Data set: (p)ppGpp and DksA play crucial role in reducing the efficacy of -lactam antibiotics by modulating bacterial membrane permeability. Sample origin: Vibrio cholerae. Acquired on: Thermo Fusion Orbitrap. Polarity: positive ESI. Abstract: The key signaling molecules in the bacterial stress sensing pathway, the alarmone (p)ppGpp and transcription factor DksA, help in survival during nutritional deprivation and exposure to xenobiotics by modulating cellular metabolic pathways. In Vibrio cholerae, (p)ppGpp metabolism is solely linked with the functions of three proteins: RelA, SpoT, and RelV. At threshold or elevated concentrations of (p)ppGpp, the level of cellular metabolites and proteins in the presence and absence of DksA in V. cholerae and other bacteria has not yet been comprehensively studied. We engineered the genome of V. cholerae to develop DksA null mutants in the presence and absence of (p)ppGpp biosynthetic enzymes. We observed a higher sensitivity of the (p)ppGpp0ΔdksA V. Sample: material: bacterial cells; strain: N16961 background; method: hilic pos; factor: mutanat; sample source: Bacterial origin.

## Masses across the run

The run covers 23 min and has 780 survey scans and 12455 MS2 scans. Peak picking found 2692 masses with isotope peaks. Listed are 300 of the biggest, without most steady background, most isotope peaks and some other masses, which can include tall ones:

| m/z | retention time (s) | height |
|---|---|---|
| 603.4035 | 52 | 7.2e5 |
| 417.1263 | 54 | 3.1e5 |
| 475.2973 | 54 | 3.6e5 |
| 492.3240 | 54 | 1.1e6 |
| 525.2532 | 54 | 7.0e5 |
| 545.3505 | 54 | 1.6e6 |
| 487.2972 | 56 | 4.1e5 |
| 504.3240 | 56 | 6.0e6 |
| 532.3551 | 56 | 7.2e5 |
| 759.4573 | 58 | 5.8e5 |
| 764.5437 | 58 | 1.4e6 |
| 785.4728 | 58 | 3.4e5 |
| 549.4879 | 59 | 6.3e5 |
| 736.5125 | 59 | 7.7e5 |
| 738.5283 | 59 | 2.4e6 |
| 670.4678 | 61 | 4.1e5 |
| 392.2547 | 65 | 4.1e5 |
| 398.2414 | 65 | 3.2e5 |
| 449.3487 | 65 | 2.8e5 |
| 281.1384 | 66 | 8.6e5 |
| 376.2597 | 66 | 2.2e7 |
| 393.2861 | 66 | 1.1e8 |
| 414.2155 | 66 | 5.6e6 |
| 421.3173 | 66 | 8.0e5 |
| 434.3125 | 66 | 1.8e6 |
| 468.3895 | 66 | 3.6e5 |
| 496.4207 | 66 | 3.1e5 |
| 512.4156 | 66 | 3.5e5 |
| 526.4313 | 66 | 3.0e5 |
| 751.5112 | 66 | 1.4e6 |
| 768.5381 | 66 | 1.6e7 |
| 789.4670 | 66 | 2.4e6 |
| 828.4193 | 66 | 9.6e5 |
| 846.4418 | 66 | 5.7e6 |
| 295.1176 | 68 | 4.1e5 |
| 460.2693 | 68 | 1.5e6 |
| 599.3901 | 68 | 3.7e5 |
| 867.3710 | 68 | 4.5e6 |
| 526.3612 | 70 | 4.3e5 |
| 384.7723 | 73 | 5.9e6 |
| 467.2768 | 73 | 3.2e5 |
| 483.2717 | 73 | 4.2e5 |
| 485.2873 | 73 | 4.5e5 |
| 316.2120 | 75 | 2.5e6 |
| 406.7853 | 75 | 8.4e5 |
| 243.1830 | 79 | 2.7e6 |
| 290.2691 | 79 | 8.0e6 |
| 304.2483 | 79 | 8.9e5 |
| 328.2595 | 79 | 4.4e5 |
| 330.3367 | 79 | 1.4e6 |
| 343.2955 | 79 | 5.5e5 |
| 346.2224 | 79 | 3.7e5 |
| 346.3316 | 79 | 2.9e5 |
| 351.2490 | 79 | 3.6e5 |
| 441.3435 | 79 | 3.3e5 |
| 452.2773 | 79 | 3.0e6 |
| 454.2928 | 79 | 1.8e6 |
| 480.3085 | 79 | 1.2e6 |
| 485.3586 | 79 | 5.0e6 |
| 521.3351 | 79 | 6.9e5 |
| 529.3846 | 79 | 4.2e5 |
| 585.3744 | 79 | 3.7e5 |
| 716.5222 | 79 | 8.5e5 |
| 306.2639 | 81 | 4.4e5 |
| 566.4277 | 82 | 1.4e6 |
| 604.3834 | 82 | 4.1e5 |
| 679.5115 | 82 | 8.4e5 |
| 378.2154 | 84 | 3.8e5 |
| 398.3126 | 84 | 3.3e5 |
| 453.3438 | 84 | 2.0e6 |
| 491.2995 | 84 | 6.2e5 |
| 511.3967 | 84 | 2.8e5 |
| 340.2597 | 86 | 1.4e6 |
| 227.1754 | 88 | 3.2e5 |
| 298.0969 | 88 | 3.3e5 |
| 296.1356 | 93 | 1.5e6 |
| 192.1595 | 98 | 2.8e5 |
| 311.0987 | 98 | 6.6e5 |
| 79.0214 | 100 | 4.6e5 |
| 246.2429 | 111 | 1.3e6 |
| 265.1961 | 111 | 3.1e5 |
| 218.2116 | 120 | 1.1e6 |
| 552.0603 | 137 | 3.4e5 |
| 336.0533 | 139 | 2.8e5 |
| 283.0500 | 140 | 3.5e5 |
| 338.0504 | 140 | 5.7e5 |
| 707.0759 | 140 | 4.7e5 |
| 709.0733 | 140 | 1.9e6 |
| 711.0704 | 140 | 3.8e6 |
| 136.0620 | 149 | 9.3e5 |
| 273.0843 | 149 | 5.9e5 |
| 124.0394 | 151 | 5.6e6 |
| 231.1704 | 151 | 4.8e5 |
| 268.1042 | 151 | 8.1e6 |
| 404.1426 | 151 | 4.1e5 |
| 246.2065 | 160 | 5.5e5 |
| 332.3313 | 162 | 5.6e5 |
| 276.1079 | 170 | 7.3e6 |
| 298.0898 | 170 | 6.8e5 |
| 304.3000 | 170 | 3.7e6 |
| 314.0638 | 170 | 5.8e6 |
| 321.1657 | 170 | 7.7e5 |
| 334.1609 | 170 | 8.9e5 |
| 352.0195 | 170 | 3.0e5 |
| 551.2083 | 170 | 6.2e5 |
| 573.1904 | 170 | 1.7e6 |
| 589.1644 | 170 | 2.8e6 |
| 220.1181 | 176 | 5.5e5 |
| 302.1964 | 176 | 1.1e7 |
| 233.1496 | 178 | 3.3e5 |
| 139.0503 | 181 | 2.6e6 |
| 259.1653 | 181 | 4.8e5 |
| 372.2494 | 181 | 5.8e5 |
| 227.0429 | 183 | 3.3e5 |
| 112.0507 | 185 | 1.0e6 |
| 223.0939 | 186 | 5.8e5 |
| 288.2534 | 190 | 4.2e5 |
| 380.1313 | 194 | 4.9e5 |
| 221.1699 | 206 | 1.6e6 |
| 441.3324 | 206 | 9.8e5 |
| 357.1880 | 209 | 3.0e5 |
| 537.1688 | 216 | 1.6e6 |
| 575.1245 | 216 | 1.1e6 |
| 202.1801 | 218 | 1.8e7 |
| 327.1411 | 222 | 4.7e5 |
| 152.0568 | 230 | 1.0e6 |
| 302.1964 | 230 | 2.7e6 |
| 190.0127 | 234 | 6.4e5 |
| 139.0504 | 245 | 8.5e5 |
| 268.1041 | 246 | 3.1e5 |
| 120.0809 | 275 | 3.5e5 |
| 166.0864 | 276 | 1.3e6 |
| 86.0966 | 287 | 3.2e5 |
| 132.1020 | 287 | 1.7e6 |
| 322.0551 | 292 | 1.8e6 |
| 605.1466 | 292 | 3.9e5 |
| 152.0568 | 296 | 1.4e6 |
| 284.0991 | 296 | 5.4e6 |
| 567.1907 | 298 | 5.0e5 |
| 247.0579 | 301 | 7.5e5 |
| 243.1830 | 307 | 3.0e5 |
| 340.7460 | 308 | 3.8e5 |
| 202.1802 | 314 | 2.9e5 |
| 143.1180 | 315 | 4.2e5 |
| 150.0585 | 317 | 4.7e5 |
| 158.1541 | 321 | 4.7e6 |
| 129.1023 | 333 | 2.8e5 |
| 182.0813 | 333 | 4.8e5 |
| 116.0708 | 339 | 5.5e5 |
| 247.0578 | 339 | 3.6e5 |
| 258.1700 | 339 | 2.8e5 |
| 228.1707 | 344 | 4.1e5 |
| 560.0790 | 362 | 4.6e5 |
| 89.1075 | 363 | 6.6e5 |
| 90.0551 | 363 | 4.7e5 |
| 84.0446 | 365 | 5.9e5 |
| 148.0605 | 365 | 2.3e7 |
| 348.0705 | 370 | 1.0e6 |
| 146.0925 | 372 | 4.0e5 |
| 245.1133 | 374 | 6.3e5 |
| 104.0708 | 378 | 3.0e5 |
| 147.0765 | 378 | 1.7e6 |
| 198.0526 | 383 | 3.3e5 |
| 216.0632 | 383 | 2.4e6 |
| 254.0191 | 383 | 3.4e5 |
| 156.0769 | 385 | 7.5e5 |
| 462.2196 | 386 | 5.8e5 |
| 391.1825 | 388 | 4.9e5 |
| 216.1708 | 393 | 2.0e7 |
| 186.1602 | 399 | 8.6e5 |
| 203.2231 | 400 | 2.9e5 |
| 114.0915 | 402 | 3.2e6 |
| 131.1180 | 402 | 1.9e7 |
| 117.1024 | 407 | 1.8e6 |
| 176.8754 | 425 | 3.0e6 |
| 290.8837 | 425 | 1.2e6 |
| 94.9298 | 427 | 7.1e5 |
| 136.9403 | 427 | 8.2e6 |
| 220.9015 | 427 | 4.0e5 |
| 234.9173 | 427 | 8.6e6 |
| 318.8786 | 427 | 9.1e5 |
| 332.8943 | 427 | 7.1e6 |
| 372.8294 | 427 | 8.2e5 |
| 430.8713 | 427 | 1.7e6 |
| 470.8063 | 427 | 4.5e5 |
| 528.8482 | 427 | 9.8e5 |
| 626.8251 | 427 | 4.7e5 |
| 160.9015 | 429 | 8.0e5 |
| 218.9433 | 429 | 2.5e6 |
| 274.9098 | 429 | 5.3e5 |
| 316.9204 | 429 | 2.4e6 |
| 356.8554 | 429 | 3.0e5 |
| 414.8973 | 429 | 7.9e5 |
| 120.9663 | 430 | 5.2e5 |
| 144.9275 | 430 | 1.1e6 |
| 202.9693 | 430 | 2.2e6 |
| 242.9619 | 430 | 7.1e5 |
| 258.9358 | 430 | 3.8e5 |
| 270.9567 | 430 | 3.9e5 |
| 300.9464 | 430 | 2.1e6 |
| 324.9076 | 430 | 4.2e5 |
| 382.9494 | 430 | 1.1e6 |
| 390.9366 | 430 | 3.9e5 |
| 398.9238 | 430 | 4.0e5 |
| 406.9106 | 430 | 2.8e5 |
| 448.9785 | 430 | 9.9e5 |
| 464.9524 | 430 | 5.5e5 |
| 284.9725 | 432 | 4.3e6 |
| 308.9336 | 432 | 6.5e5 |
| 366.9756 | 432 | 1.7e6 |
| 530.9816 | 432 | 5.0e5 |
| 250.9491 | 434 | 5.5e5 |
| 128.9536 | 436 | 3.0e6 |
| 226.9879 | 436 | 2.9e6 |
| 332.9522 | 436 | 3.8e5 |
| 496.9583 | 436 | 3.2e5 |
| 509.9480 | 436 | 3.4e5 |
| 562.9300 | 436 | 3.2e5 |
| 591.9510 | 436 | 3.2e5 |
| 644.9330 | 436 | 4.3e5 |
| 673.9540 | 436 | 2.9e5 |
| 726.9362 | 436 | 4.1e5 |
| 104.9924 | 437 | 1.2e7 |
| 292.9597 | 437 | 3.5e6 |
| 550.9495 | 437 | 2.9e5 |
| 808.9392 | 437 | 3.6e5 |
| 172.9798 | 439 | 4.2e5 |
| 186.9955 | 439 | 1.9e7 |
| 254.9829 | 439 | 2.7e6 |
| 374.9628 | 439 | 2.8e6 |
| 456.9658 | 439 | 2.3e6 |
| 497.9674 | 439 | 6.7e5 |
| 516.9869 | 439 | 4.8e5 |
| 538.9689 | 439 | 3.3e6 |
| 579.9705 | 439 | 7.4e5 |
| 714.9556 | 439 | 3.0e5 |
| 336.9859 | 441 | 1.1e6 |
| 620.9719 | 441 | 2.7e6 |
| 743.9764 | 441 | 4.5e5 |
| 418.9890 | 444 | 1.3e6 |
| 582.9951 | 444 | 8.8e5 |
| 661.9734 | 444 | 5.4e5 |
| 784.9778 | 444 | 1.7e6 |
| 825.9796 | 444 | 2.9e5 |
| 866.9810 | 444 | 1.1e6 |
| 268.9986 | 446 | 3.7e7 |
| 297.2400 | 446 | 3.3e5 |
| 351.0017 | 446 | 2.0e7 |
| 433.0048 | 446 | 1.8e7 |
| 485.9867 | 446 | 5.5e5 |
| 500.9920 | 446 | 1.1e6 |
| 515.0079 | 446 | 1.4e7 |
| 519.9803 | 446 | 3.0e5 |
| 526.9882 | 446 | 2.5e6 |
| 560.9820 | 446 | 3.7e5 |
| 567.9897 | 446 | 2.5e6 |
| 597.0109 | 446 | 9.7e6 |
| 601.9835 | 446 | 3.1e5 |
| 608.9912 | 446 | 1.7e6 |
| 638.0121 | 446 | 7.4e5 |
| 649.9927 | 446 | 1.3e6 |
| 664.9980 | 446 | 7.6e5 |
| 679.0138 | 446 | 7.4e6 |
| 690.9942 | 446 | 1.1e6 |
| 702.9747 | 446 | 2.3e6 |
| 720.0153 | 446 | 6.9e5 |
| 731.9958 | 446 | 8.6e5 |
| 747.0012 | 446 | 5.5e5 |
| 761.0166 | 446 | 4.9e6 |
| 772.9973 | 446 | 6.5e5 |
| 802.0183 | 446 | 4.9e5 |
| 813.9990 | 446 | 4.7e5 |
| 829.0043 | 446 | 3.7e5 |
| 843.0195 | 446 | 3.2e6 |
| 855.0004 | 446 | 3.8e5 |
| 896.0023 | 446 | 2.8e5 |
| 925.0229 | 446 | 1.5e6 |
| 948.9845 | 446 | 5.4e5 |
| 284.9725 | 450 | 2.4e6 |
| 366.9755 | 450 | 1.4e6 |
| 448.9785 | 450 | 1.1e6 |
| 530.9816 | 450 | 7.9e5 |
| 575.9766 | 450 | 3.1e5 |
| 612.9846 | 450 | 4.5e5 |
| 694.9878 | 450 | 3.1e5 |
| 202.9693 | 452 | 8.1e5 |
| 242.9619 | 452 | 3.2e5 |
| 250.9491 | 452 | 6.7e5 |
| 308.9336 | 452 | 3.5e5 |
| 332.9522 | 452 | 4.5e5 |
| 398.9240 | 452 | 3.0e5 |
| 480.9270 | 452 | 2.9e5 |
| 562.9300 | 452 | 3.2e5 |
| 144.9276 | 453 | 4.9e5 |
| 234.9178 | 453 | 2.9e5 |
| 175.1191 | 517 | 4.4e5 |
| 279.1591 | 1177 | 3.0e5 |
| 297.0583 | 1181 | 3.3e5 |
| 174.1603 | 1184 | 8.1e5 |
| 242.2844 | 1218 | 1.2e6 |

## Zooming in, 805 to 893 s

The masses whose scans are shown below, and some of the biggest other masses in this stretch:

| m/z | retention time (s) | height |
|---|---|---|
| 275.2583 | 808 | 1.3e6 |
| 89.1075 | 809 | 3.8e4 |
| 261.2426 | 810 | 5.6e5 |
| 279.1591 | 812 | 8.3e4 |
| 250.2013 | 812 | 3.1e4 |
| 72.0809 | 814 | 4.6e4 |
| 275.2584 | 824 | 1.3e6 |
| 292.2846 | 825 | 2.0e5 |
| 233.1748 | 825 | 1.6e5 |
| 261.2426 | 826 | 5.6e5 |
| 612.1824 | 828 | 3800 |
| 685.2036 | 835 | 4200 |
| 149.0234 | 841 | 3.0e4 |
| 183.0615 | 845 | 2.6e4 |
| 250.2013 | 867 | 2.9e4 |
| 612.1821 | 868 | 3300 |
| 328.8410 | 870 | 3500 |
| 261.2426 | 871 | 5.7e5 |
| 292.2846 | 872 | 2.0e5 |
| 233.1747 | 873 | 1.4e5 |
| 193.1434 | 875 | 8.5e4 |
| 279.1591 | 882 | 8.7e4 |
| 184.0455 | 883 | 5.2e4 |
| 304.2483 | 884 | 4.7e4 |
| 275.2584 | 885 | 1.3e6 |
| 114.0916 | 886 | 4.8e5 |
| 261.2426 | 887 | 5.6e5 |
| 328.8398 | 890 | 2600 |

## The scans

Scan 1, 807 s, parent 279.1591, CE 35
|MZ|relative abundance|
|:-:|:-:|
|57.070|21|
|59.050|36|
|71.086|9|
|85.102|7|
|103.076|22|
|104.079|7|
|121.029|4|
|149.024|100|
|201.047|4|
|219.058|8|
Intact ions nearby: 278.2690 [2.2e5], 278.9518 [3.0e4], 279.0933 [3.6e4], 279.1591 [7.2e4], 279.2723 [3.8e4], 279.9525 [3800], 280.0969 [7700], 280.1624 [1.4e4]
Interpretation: Likely formula C16H22O4 ([M+H]+, ion C16H23O4+). Estimated probability 1.00.
Assigned peaks:
  149.024 C8H5O3+
  121.029 C7H5O2+
  103.076 C5H11O2+
  85.102 C6H13+
  71.086 C5H11+
  59.050 C3H7O+
  57.070 C4H9+

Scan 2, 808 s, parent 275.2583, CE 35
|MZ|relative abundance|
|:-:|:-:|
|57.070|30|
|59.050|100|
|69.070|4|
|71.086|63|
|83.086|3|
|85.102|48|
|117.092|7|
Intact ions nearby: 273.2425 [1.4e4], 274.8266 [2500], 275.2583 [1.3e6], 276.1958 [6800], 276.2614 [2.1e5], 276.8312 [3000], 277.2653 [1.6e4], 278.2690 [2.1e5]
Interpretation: Likely formula C16H34O3 ([M+H]+, ion C16H35O3+). Estimated probability 0.99.
Assigned peaks:
  117.092 C6H13O2+
  85.102 C6H13+
  71.086 C5H11+
  69.070 C5H9+
  59.050 C3H7O+
  57.070 C4H9+
Candidates for C16H34O3 [M+H]+, with the chance of each:
  1-(1-decoxypropan-2-yloxy)propan-2-ol, CCCCCCCCCCOCC(C)OCC(C)O (0.11)
  CC(C)CCCC(C)CCOCC(C)OCC(C)O (in silico) (0.08)
  not listed (0.81)

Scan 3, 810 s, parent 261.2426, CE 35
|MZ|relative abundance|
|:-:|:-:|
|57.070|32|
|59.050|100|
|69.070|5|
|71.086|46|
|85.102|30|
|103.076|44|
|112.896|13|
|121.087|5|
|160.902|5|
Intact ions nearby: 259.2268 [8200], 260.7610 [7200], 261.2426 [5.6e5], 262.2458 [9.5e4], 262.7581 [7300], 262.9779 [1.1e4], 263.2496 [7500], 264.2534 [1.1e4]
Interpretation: Likely formula C15H32O3 ([M+H]+, ion C15H33O3+). Estimated probability 0.97.
Assigned peaks:
  121.087 C5H13O3+
  103.076 C5H11O2+
  85.102 C6H13+
  71.086 C5H11+
  69.070 C5H9+
  59.050 C3H7O+
  57.070 C4H9+
Candidates for C15H32O3 [M+H]+, with the chance of each:
  1-[2-(2-methoxyethoxy)ethoxy]decane, CCCCCCCCCCOCCOCCOC (0.45)
  not listed (0.55)

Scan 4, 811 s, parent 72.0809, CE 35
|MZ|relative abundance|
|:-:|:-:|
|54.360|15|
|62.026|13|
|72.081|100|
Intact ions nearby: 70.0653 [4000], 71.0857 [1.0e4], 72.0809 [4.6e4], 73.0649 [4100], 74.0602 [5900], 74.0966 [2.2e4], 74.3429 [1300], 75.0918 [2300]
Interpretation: Tentative composition C4H10N+. Another ion of the same compound would help confirm this.

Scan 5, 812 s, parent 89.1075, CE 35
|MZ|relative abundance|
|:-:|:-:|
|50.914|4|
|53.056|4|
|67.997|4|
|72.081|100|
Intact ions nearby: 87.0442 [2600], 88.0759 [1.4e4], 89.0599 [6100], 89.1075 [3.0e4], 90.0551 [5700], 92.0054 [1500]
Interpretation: Likely formula C4H12N2 ([M+H]+, ion C4H13N2+). Estimated probability 0.90.
Assigned peaks:
  72.081 C4H10N+ loss of NH3
Candidates for C4H12N2 [M+H]+, with the chance of each:
  Putrescine, NCCCCN (0.37)
  1,1-Dimethylethylenediamine, CN(C)CCN (0.06)
  not listed (0.57)

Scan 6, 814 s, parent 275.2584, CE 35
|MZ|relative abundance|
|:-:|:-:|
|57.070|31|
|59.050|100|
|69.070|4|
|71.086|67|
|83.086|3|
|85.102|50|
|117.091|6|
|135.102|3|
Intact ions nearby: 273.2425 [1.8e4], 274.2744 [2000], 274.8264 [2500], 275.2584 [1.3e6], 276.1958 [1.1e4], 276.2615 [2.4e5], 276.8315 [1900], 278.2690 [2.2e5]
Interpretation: Likely formula C16H34O3 ([M+H]+, ion C16H35O3+). Estimated probability 0.99.
Assigned peaks:
  117.091 C6H13O2+
  85.102 C6H13+
  71.086 C5H11+
  69.070 C5H9+
  59.050 C3H7O+
  57.070 C4H9+
Candidates for C16H34O3 [M+H]+, with the chance of each:
  1-(1-decoxypropan-2-yloxy)propan-2-ol, CCCCCCCCCCOCC(C)OCC(C)O (0.11)
  CC(C)CCCC(C)CCOCC(C)OCC(C)O (in silico) (0.08)
  not listed (0.81)

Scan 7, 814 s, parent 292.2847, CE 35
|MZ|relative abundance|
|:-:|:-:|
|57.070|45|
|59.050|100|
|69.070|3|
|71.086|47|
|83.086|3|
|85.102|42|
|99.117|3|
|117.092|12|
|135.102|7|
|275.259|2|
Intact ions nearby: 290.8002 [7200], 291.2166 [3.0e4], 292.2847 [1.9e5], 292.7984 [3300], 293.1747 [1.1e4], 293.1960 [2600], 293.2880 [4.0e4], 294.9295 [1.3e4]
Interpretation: Likely formula C16H34O3 ([M+NH4]+, ion C16H38NO3+). Estimated probability 0.95.
Assigned peaks:
  135.102 C6H15O3+
  117.092 C6H13O2+
  85.102 C6H13+
  71.086 C5H11+
  59.050 C3H7O+
  57.070 C4H9+

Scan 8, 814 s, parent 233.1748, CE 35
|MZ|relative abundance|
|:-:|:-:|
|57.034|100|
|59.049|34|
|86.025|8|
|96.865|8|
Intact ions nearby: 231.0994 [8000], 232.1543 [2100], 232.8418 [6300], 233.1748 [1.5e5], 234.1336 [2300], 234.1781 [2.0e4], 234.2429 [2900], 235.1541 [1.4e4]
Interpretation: The ion is C12H25O4+. Estimated probability 0.97.
Assigned peaks:
  59.049 C3H7O+
  57.034 C3H5O+
Candidates, with the chance of each:
  CC=COCC(C)OCC(C)OCC(C)O as [M+H]+ (0.05)
  Tetrapropylene glycol, CC(O)COC(C)COC(C)COC(C)CO as [M+H-H2O]+ (0.05)
  3-[3-(3-prop-2-enoxypropoxy)propoxy]propan-1-ol, C=CCOCCCOCCCOCCCO as [M+H]+ (0.04)
  CC=COC(C)COCC(C)OCC(C)O as [M+H]+ (in silico) (0.04)
  not listed (0.82)

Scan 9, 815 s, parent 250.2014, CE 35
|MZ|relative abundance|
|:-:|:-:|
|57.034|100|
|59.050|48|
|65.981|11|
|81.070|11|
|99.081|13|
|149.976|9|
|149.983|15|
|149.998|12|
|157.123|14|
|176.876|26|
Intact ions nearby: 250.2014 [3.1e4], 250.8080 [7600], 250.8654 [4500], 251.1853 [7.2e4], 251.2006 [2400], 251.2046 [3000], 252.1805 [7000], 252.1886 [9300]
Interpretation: The ion is C12H28NO4+. Another ion of the same compound would help confirm this. Estimated probability 0.95.
Assigned peaks:
  157.123 C9H17O2+
  99.081 C6H11O+
  81.070 C6H9+
  59.050 C3H7O+
  57.034 C3H5O+

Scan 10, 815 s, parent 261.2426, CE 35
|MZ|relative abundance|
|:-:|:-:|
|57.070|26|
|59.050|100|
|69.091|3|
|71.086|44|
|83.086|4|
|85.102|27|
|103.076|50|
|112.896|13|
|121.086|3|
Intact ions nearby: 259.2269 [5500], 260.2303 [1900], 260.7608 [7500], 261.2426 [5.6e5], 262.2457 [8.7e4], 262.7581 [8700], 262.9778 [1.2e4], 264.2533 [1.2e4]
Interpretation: Likely formula C15H32O3 ([M+H]+, ion C15H33O3+). Estimated probability 0.97. Class: Organooxygen compounds.
Assigned peaks:
  103.076 C5H11O2+
  85.102 C6H13+
  83.086 C6H11+
  71.086 C5H11+
  59.050 C3H7O+
  57.070 C4H9+
Candidates for C15H32O3 [M+H]+, with the chance of each:
  1-[2-(2-methoxyethoxy)ethoxy]decane, CCCCCCCCCCOCCOCCOC (0.45)
  not listed (0.55)

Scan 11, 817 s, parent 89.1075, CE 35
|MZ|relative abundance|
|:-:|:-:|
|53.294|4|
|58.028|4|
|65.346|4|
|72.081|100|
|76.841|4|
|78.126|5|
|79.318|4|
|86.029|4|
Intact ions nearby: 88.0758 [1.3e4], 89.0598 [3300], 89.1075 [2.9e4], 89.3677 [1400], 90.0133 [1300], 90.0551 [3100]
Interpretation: Likely formula C4H12N2 ([M+H]+, ion C4H13N2+). Estimated probability 0.89.
Assigned peaks:
  72.081 C4H10N+ loss of NH3
Candidates for C4H12N2 [M+H]+, with the chance of each:
  Putrescine, NCCCCN (0.37)
  1,1-Dimethylethylenediamine, CN(C)CCN (0.06)
  N-Ethylethylenediamine, CCNCCN (0.05)
  not listed (0.52)

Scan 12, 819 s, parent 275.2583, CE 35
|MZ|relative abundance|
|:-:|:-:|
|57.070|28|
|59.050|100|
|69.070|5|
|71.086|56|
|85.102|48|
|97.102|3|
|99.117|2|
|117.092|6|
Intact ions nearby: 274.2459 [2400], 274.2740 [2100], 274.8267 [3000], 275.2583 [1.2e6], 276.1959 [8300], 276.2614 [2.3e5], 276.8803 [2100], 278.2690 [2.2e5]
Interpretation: Likely formula C16H34O3 ([M+H]+, ion C16H35O3+). Estimated probability 0.99.
Assigned peaks:
  117.092 C6H13O2+
  85.102 C6H13+
  71.086 C5H11+
  69.070 C5H9+
  59.050 C3H7O+
  57.070 C4H9+
Candidates for C16H34O3 [M+H]+, with the chance of each:
  1-(1-decoxypropan-2-yloxy)propan-2-ol, CCCCCCCCCCOCC(C)OCC(C)O (0.11)
  CC(C)CCCC(C)CCOCC(C)OCC(C)O (in silico) (0.08)
  not listed (0.81)

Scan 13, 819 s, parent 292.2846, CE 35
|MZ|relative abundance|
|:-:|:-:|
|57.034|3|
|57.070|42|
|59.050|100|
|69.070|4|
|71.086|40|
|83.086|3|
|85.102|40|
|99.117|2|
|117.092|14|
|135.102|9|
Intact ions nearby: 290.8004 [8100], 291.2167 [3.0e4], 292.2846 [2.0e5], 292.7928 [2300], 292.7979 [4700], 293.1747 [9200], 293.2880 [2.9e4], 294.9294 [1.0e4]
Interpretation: Likely formula C16H34O3 ([M+NH4]+, ion C16H38NO3+). Estimated probability 0.95.
Assigned peaks:
  135.102 C6H15O3+
  117.092 C6H13O2+
  85.102 C6H13+
  71.086 C5H11+
  59.050 C3H7O+
  57.070 C4H9+

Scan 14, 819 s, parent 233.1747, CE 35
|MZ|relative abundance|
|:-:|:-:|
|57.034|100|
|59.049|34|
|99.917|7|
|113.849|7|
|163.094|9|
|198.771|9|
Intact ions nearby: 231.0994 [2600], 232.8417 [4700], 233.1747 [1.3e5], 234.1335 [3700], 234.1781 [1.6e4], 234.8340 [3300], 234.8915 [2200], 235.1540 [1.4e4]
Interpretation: The ion is C12H25O4+. Estimated probability 0.99.
Assigned peaks:
  59.049 C3H7O+
  57.034 C3H5O+

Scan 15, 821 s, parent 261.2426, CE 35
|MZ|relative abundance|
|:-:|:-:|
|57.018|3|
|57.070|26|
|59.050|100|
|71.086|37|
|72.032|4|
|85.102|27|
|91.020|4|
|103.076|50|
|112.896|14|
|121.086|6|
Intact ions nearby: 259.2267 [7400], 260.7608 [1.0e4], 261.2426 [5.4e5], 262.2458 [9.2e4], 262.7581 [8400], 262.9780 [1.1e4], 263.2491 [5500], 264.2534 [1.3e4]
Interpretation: Likely formula C15H32O3 ([M+H]+, ion C15H33O3+). Estimated probability 0.97.
Assigned peaks:
  121.086 C5H13O3+
  103.076 C5H11O2+
  85.102 C6H13+
  71.086 C5H11+
  59.050 C3H7O+
  57.070 C4H9+
Candidates for C15H32O3 [M+H]+, with the chance of each:
  1-[2-(2-methoxyethoxy)ethoxy]decane, CCCCCCCCCCOCCOCCOC (0.45)
  not listed (0.55)

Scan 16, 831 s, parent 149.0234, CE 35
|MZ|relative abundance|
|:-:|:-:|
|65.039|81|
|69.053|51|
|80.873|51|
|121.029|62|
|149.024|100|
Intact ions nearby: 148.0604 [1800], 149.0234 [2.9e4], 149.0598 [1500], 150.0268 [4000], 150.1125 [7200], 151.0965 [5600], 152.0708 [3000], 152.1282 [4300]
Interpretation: The ion is C8H5O3+. Estimated probability 1.00.
Assigned peaks:
  149.024 C8H5O3+ (precursor)
  121.029 C7H5O2+ loss of CO
  65.039 C5H5+ loss of C3O3

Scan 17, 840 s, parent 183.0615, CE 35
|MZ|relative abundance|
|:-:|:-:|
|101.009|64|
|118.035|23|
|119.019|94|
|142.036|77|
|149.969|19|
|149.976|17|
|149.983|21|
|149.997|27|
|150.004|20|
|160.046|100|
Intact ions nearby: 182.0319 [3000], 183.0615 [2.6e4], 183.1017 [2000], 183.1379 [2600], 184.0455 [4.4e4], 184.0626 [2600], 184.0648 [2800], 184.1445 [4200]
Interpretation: Probably not a sample metabolite as such: magnesium adduct ion, MgC6H11N2O3+. This scan alone may not settle the call. Estimated probability 0.89.

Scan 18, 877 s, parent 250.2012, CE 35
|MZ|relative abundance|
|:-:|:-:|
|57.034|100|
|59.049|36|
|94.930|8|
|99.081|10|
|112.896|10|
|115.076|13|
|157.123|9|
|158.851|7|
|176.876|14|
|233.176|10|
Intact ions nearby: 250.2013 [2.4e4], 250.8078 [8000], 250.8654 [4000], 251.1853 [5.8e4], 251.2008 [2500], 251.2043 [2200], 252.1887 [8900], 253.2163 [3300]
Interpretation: Tentative composition C12H28NO4+. Estimated probability 0.67.
Assigned peaks:
  233.176 C12H25O4+ loss of NH3
  157.123 C9H17O2+
  115.076 C6H11O2+
  99.081 C6H11O+
  59.049 C3H7O+
  57.034 C3H5O+
Candidates for C12H24O4 [M+NH4]+, with the chance of each:
  C=CCOCC(C)OCC(C)OCC(C)O (0.31)
  2-[2-(2-prop-2-enoxypropoxy)propoxy]propan-1-ol, C=CCOC(C)COC(C)COC(C)CO (0.05)
  not listed (0.64)

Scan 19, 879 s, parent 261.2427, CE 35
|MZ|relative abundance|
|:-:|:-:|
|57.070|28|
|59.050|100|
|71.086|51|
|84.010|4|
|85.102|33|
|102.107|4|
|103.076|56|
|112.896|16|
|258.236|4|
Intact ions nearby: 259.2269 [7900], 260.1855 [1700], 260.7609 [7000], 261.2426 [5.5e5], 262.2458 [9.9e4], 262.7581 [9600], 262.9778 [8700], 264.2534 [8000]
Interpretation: Likely formula C15H32O3 ([M+H]+, ion C15H33O3+). Estimated probability 0.97.
Assigned peaks:
  103.076 C5H11O2+
  85.102 C6H13+
  71.086 C5H11+
  59.050 C3H7O+
  57.070 C4H9+
Candidates for C15H32O3 [M+H]+, with the chance of each:
  1-[2-(2-methoxyethoxy)ethoxy]decane, CCCCCCCCCCOCCOCCOC (0.45)
  not listed (0.55)

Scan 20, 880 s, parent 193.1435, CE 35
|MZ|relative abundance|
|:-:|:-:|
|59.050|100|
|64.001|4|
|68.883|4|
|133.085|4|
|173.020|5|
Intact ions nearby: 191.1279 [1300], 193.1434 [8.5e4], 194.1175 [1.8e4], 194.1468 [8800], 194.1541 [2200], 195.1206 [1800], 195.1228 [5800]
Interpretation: The ion is C9H21O4+. Estimated probability 0.96.
Assigned peaks:
  59.050 C3H7O+

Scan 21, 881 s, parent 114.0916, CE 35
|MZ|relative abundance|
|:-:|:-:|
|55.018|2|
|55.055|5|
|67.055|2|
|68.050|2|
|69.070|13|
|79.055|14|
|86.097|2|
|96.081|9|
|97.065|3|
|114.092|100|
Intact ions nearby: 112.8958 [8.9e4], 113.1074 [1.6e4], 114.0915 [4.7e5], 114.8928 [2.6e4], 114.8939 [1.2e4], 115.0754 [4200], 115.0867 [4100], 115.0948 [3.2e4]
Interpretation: The ion is C6H12NO+. Estimated probability 1.00.
Assigned peaks:
  114.092 C6H12NO+ (precursor)
  97.065 C6H9O+ loss of NH3
  96.081 C6H10N+ loss of H2O
  86.097 C5H12N+ loss of CO
  79.055 C6H7+ loss of H2O + NH3
  69.070 C5H9+ loss of CH3NO
  68.050 C4H6N+ loss of C2H6O
  67.055 C5H7+ loss of CH5NO
  55.055 C4H7+ loss of C2H5NO
  55.018 C3H3O+ loss of C3H9N

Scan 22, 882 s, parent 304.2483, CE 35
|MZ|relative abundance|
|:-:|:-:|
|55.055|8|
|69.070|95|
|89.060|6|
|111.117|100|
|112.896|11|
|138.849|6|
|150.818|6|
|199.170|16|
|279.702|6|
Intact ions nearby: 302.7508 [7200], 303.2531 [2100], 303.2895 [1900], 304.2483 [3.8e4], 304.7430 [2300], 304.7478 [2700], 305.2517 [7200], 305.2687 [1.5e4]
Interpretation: 2,2,4-Trimethyl-1,3-pentadienol diisobutyrate, CC(C)C(=O)OCC(C)(C)C(OC(=O)C(C)C)C(C)C; C16H30O4, [M+NH4]+. No standard was run. Estimated probability 0.90.
Assigned peaks:
  199.170 C12H23O2+
  111.117 C8H15+
  69.070 C5H9+
  55.055 C4H7+
Candidates for C16H30O4 [M+NH4]+, with the chance of each:
  2,2,4-Trimethyl-1,3-pentadienol diisobutyrate, CC(C)C(=O)OCC(C)(C)C(OC(=O)C(C)C)C(C)C (0.90)
  not listed (0.10)

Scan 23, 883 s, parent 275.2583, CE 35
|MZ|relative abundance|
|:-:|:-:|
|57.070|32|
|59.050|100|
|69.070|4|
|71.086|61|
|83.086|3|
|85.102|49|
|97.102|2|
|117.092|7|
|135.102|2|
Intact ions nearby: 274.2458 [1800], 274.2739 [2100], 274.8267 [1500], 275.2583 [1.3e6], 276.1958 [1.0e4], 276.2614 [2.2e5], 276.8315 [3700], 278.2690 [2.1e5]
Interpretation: Likely formula C16H34O3 ([M+H]+, ion C16H35O3+). Estimated probability 0.99.
Assigned peaks:
  117.092 C6H13O2+
  85.102 C6H13+
  71.086 C5H11+
  69.070 C5H9+
  59.050 C3H7O+
  57.070 C4H9+
Candidates for C16H34O3 [M+H]+, with the chance of each:
  1-(1-decoxypropan-2-yloxy)propan-2-ol, CCCCCCCCCCOCC(C)OCC(C)O (0.11)
  CC(C)CCCC(C)CCOCC(C)OCC(C)O (in silico) (0.08)
  not listed (0.81)

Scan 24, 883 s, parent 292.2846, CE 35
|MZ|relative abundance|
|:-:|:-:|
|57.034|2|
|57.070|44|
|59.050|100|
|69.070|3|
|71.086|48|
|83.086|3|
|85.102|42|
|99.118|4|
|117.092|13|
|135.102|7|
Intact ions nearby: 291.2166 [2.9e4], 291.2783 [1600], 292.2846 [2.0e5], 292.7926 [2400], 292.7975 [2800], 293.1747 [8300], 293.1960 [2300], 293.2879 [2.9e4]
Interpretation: Likely formula C16H34O3 ([M+NH4]+, ion C16H38NO3+). Estimated probability 0.95.
Assigned peaks:
  135.102 C6H15O3+
  117.092 C6H13O2+
  85.102 C6H13+
  71.086 C5H11+
  59.050 C3H7O+
  57.070 C4H9+

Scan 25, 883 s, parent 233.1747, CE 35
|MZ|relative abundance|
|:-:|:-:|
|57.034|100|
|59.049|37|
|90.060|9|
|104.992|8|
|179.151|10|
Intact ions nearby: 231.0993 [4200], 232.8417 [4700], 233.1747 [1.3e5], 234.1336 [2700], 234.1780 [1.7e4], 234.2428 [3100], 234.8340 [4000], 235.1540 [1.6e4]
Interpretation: The ion is C12H25O4+. Estimated probability 0.94.
Assigned peaks:
  59.049 C3H7O+
  57.034 C3H5O+
Candidates, with the chance of each:
  Tetrapropylene glycol, CC(O)COC(C)COC(C)COC(C)CO as [M+H-H2O]+ (0.05)
  3-[3-(3-prop-2-enoxypropoxy)propoxy]propan-1-ol, C=CCOCCCOCCCOCCCO as [M+H]+ (0.04)
  CC=COC(C)COCC(C)OCC(C)O as [M+H]+ (in silico) (0.03)
  not listed (0.88)

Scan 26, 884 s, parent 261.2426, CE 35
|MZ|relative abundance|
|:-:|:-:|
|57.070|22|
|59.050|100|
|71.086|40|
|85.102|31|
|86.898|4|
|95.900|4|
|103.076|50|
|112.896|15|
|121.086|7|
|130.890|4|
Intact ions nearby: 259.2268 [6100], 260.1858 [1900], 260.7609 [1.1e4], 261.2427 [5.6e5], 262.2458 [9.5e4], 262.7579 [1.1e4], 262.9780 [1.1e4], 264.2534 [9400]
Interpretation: Likely formula C15H32O3 ([M+H]+, ion C15H33O3+). Estimated probability 0.97.
Assigned peaks:
  121.086 C5H13O3+
  103.076 C5H11O2+
  85.102 C6H13+
  71.086 C5H11+
  59.050 C3H7O+
  57.070 C4H9+
Candidates for C15H32O3 [M+H]+, with the chance of each:
  1-[2-(2-methoxyethoxy)ethoxy]decane, CCCCCCCCCCOCCOCCOC (0.45)
  not listed (0.55)

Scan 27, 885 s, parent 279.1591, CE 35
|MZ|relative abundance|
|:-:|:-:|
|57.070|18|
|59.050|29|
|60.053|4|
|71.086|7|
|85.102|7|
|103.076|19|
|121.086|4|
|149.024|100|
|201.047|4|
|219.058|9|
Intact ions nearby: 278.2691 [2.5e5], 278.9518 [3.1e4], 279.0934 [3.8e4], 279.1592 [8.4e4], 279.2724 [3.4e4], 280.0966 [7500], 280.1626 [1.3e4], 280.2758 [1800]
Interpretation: The ion is C16H23O4+. Estimated probability 1.00.
Assigned peaks:
  149.024 C8H5O3+
  121.086 C5H13O3+
  103.076 C5H11O2+
  85.102 C6H13+
  71.086 C5H11+
  59.050 C3H7O+
  57.070 C4H9+
Candidates for C16H22O4 [M+H]+, with the chance of each:
  Octyl hydrogen phthalate, CCCCCCCCOC(=O)c1ccccc1C(=O)O (0.16)
  Diisobutyl phthalate, CC(C)COC(=O)c1ccccc1C(=O)OCC(C)C (0.06)
  Dibutyl phthalate, CCCCOC(=O)c1ccccc1C(=O)OCCCC (0.06)
  not listed (0.72)

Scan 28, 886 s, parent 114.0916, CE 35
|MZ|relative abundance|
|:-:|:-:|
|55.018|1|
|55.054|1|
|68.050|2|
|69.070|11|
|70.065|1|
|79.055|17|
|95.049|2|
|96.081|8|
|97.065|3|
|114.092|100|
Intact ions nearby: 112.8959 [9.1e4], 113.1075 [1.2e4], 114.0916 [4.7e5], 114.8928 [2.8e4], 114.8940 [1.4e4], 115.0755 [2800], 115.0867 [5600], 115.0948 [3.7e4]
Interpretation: The ion is C6H12NO+. Estimated probability 1.00.
Assigned peaks:
  114.092 C6H12NO+ (precursor)
  97.065 C6H9O+ loss of NH3
  96.081 C6H10N+ loss of H2O
  79.055 C6H7+ loss of H2O + NH3
  70.065 C4H8N+ loss of C2H4O
  69.070 C5H9+ loss of CH3NO
  68.050 C4H6N+ loss of C2H6O
  55.054 C4H7+ loss of C2H5NO
  55.018 C3H3O+ loss of C3H9N

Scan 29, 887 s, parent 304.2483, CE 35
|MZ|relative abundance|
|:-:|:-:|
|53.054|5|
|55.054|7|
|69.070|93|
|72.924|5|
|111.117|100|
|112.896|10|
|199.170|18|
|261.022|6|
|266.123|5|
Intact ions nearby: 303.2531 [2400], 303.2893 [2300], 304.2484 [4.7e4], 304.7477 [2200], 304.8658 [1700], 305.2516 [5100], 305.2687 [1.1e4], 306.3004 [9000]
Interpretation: 2,2,4-Trimethyl-1,3-pentadienol diisobutyrate, CC(C)C(=O)OCC(C)(C)C(OC(=O)C(C)C)C(C)C; C16H30O4, [M+NH4]+. No standard was run. Estimated probability 0.91.
Assigned peaks:
  199.170 C12H23O2+
  111.117 C8H15+
  69.070 C5H9+
  55.054 C4H7+
Candidates for C16H30O4 [M+NH4]+, with the chance of each:
  2,2,4-Trimethyl-1,3-pentadienol diisobutyrate, CC(C)C(=O)OCC(C)(C)C(OC(=O)C(C)C)C(C)C (0.91)
  not listed (0.09)

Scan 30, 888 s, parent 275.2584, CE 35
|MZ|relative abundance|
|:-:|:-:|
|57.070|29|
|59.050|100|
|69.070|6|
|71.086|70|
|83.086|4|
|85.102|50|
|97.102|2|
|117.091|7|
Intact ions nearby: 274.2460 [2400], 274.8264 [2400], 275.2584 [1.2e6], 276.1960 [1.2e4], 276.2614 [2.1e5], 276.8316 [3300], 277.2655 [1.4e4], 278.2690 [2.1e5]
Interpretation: Likely formula C16H34O3 ([M+H]+, ion C16H35O3+). Estimated probability 0.99.
Assigned peaks:
  117.091 C6H13O2+
  85.102 C6H13+
  71.086 C5H11+
  69.070 C5H9+
  59.050 C3H7O+
  57.070 C4H9+
Candidates for C16H34O3 [M+H]+, with the chance of each:
  1-(1-decoxypropan-2-yloxy)propan-2-ol, CCCCCCCCCCOCC(C)OCC(C)O (0.11)
  CC(C)CCCC(C)CCOCC(C)OCC(C)O (in silico) (0.08)
  not listed (0.81)

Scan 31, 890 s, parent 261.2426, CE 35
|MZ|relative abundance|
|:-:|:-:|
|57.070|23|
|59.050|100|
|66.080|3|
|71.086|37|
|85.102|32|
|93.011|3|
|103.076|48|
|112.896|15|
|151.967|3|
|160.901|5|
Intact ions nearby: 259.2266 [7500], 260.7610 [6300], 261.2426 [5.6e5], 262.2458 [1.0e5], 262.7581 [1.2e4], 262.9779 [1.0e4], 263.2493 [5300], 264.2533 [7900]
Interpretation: Likely formula C15H32O3 ([M+H]+, ion C15H33O3+). Estimated probability 0.97.
Assigned peaks:
  103.076 C5H11O2+
  85.102 C6H13+
  71.086 C5H11+
  59.050 C3H7O+
  57.070 C4H9+
Candidates for C15H32O3 [M+H]+, with the chance of each:
  1-[2-(2-methoxyethoxy)ethoxy]decane, CCCCCCCCCCOCCOCCOC (0.45)
  not listed (0.55)

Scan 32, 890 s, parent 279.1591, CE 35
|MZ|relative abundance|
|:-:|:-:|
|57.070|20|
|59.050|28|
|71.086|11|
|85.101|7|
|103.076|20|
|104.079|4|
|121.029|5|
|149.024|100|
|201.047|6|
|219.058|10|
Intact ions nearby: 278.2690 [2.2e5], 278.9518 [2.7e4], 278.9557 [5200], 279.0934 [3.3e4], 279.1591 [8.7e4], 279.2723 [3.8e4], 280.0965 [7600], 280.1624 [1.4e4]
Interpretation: The ion is C16H23O4+. Estimated probability 1.00.
Assigned peaks:
  149.024 C8H5O3+
  121.029 C7H5O2+
  103.076 C5H11O2+
  85.101 C6H13+
  71.086 C5H11+
  59.050 C3H7O+
  57.070 C4H9+
Candidates for C16H22O4 [M+H]+, with the chance of each:
  Octyl hydrogen phthalate, CCCCCCCCOC(=O)c1ccccc1C(=O)O (0.16)
  Diisobutyl phthalate, CC(C)COC(=O)c1ccccc1C(=O)OCC(C)C (0.06)
  Dibutyl phthalate, CCCCOC(=O)c1ccccc1C(=O)OCCCC (0.06)
  not listed (0.72)

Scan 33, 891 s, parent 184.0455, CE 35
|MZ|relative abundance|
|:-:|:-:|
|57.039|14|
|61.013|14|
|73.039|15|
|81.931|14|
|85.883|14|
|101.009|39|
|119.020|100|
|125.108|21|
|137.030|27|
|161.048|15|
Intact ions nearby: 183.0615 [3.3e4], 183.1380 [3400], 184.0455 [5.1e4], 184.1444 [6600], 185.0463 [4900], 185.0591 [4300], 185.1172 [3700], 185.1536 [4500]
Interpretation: Probably not a sample metabolite as such: magnesium adduct ion, MgC6H10NO4+. Estimated probability 0.57.

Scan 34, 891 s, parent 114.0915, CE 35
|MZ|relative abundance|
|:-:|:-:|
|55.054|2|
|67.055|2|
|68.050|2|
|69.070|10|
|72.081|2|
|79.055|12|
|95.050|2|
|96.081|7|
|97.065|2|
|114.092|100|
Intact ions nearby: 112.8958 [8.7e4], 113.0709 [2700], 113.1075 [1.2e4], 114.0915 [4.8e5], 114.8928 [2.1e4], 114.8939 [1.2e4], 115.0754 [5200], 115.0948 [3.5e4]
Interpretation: The ion is C6H12NO+. Estimated probability 1.00.
Assigned peaks:
  114.092 C6H12NO+ (precursor)
  97.065 C6H9O+ loss of NH3
  96.081 C6H10N+ loss of H2O
  79.055 C6H7+ loss of H2O + NH3
  72.081 C4H10N+ loss of C2H2O
  69.070 C5H9+ loss of CH3NO
  68.050 C4H6N+ loss of C2H6O
  67.055 C5H7+ loss of CH5NO
  55.054 C4H7+ loss of C2H5NO

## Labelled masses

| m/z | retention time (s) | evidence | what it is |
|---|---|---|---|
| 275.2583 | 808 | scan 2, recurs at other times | probably C16H34O3 [M+H]+ (perhaps background, or a peak's tail) |
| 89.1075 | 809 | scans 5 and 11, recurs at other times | probably C4H12N2 [M+H]+ (perhaps background, or a peak's tail) |
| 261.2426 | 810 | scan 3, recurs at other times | probably C15H32O3 [M+H]+ (perhaps background, or a peak's tail) |
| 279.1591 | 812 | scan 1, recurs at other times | probably C16H22O4 [M+H]+ (perhaps background, or a peak's tail) |
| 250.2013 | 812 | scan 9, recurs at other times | probably C12H28NO4+ (perhaps background, or a peak's tail) |
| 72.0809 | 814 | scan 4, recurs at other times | tentatively C4H10N+ (perhaps background, or a peak's tail) |
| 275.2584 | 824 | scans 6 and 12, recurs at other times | probably C16H34O3 [M+H]+ (perhaps background, or a peak's tail) |
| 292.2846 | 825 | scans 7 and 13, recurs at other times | probably C16H34O3 [M+NH4]+ (perhaps background, or a peak's tail) |
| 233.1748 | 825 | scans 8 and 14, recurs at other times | C12H25O4+ (perhaps background, or a peak's tail) |
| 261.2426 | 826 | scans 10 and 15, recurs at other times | probably C15H32O3 [M+H]+ (perhaps background, or a peak's tail) |
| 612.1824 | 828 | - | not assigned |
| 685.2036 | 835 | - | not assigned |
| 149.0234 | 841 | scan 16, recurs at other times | C8H5O3+ (perhaps background, or a peak's tail) |
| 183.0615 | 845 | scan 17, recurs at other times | probably a magnesium adduct ion (perhaps background, or a peak's tail) |
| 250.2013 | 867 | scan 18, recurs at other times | tentatively C12H28NO4+ (perhaps background, or a peak's tail) |
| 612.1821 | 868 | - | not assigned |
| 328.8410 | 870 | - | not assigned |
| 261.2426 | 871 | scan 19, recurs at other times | probably C15H32O3 [M+H]+ (perhaps background, or a peak's tail) |
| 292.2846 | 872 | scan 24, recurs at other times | probably C16H34O3 [M+NH4]+ (perhaps background, or a peak's tail) |
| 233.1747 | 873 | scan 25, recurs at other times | C12H25O4+ (perhaps background, or a peak's tail) |
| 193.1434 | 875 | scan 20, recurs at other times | C9H21O4+ (perhaps background, or a peak's tail) |
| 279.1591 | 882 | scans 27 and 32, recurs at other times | C16H23O4+ (perhaps background, or a peak's tail) |
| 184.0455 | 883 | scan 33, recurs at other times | probably a magnesium adduct ion (perhaps background, or a peak's tail) |
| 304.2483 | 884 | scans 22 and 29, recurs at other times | 2,2,4-Trimethyl-1,3-pentadienol diisobutyrate, C16H30O4 [M+NH4]+, usually a lab contaminant (perhaps background, or a peak's tail) |
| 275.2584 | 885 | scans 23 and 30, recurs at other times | probably C16H34O3 [M+H]+ (perhaps background, or a peak's tail) |
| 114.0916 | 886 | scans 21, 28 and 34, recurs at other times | C6H12NO+ (perhaps background, or a peak's tail) |
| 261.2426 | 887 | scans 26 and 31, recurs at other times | probably C15H32O3 [M+H]+ (perhaps background, or a peak's tail) |
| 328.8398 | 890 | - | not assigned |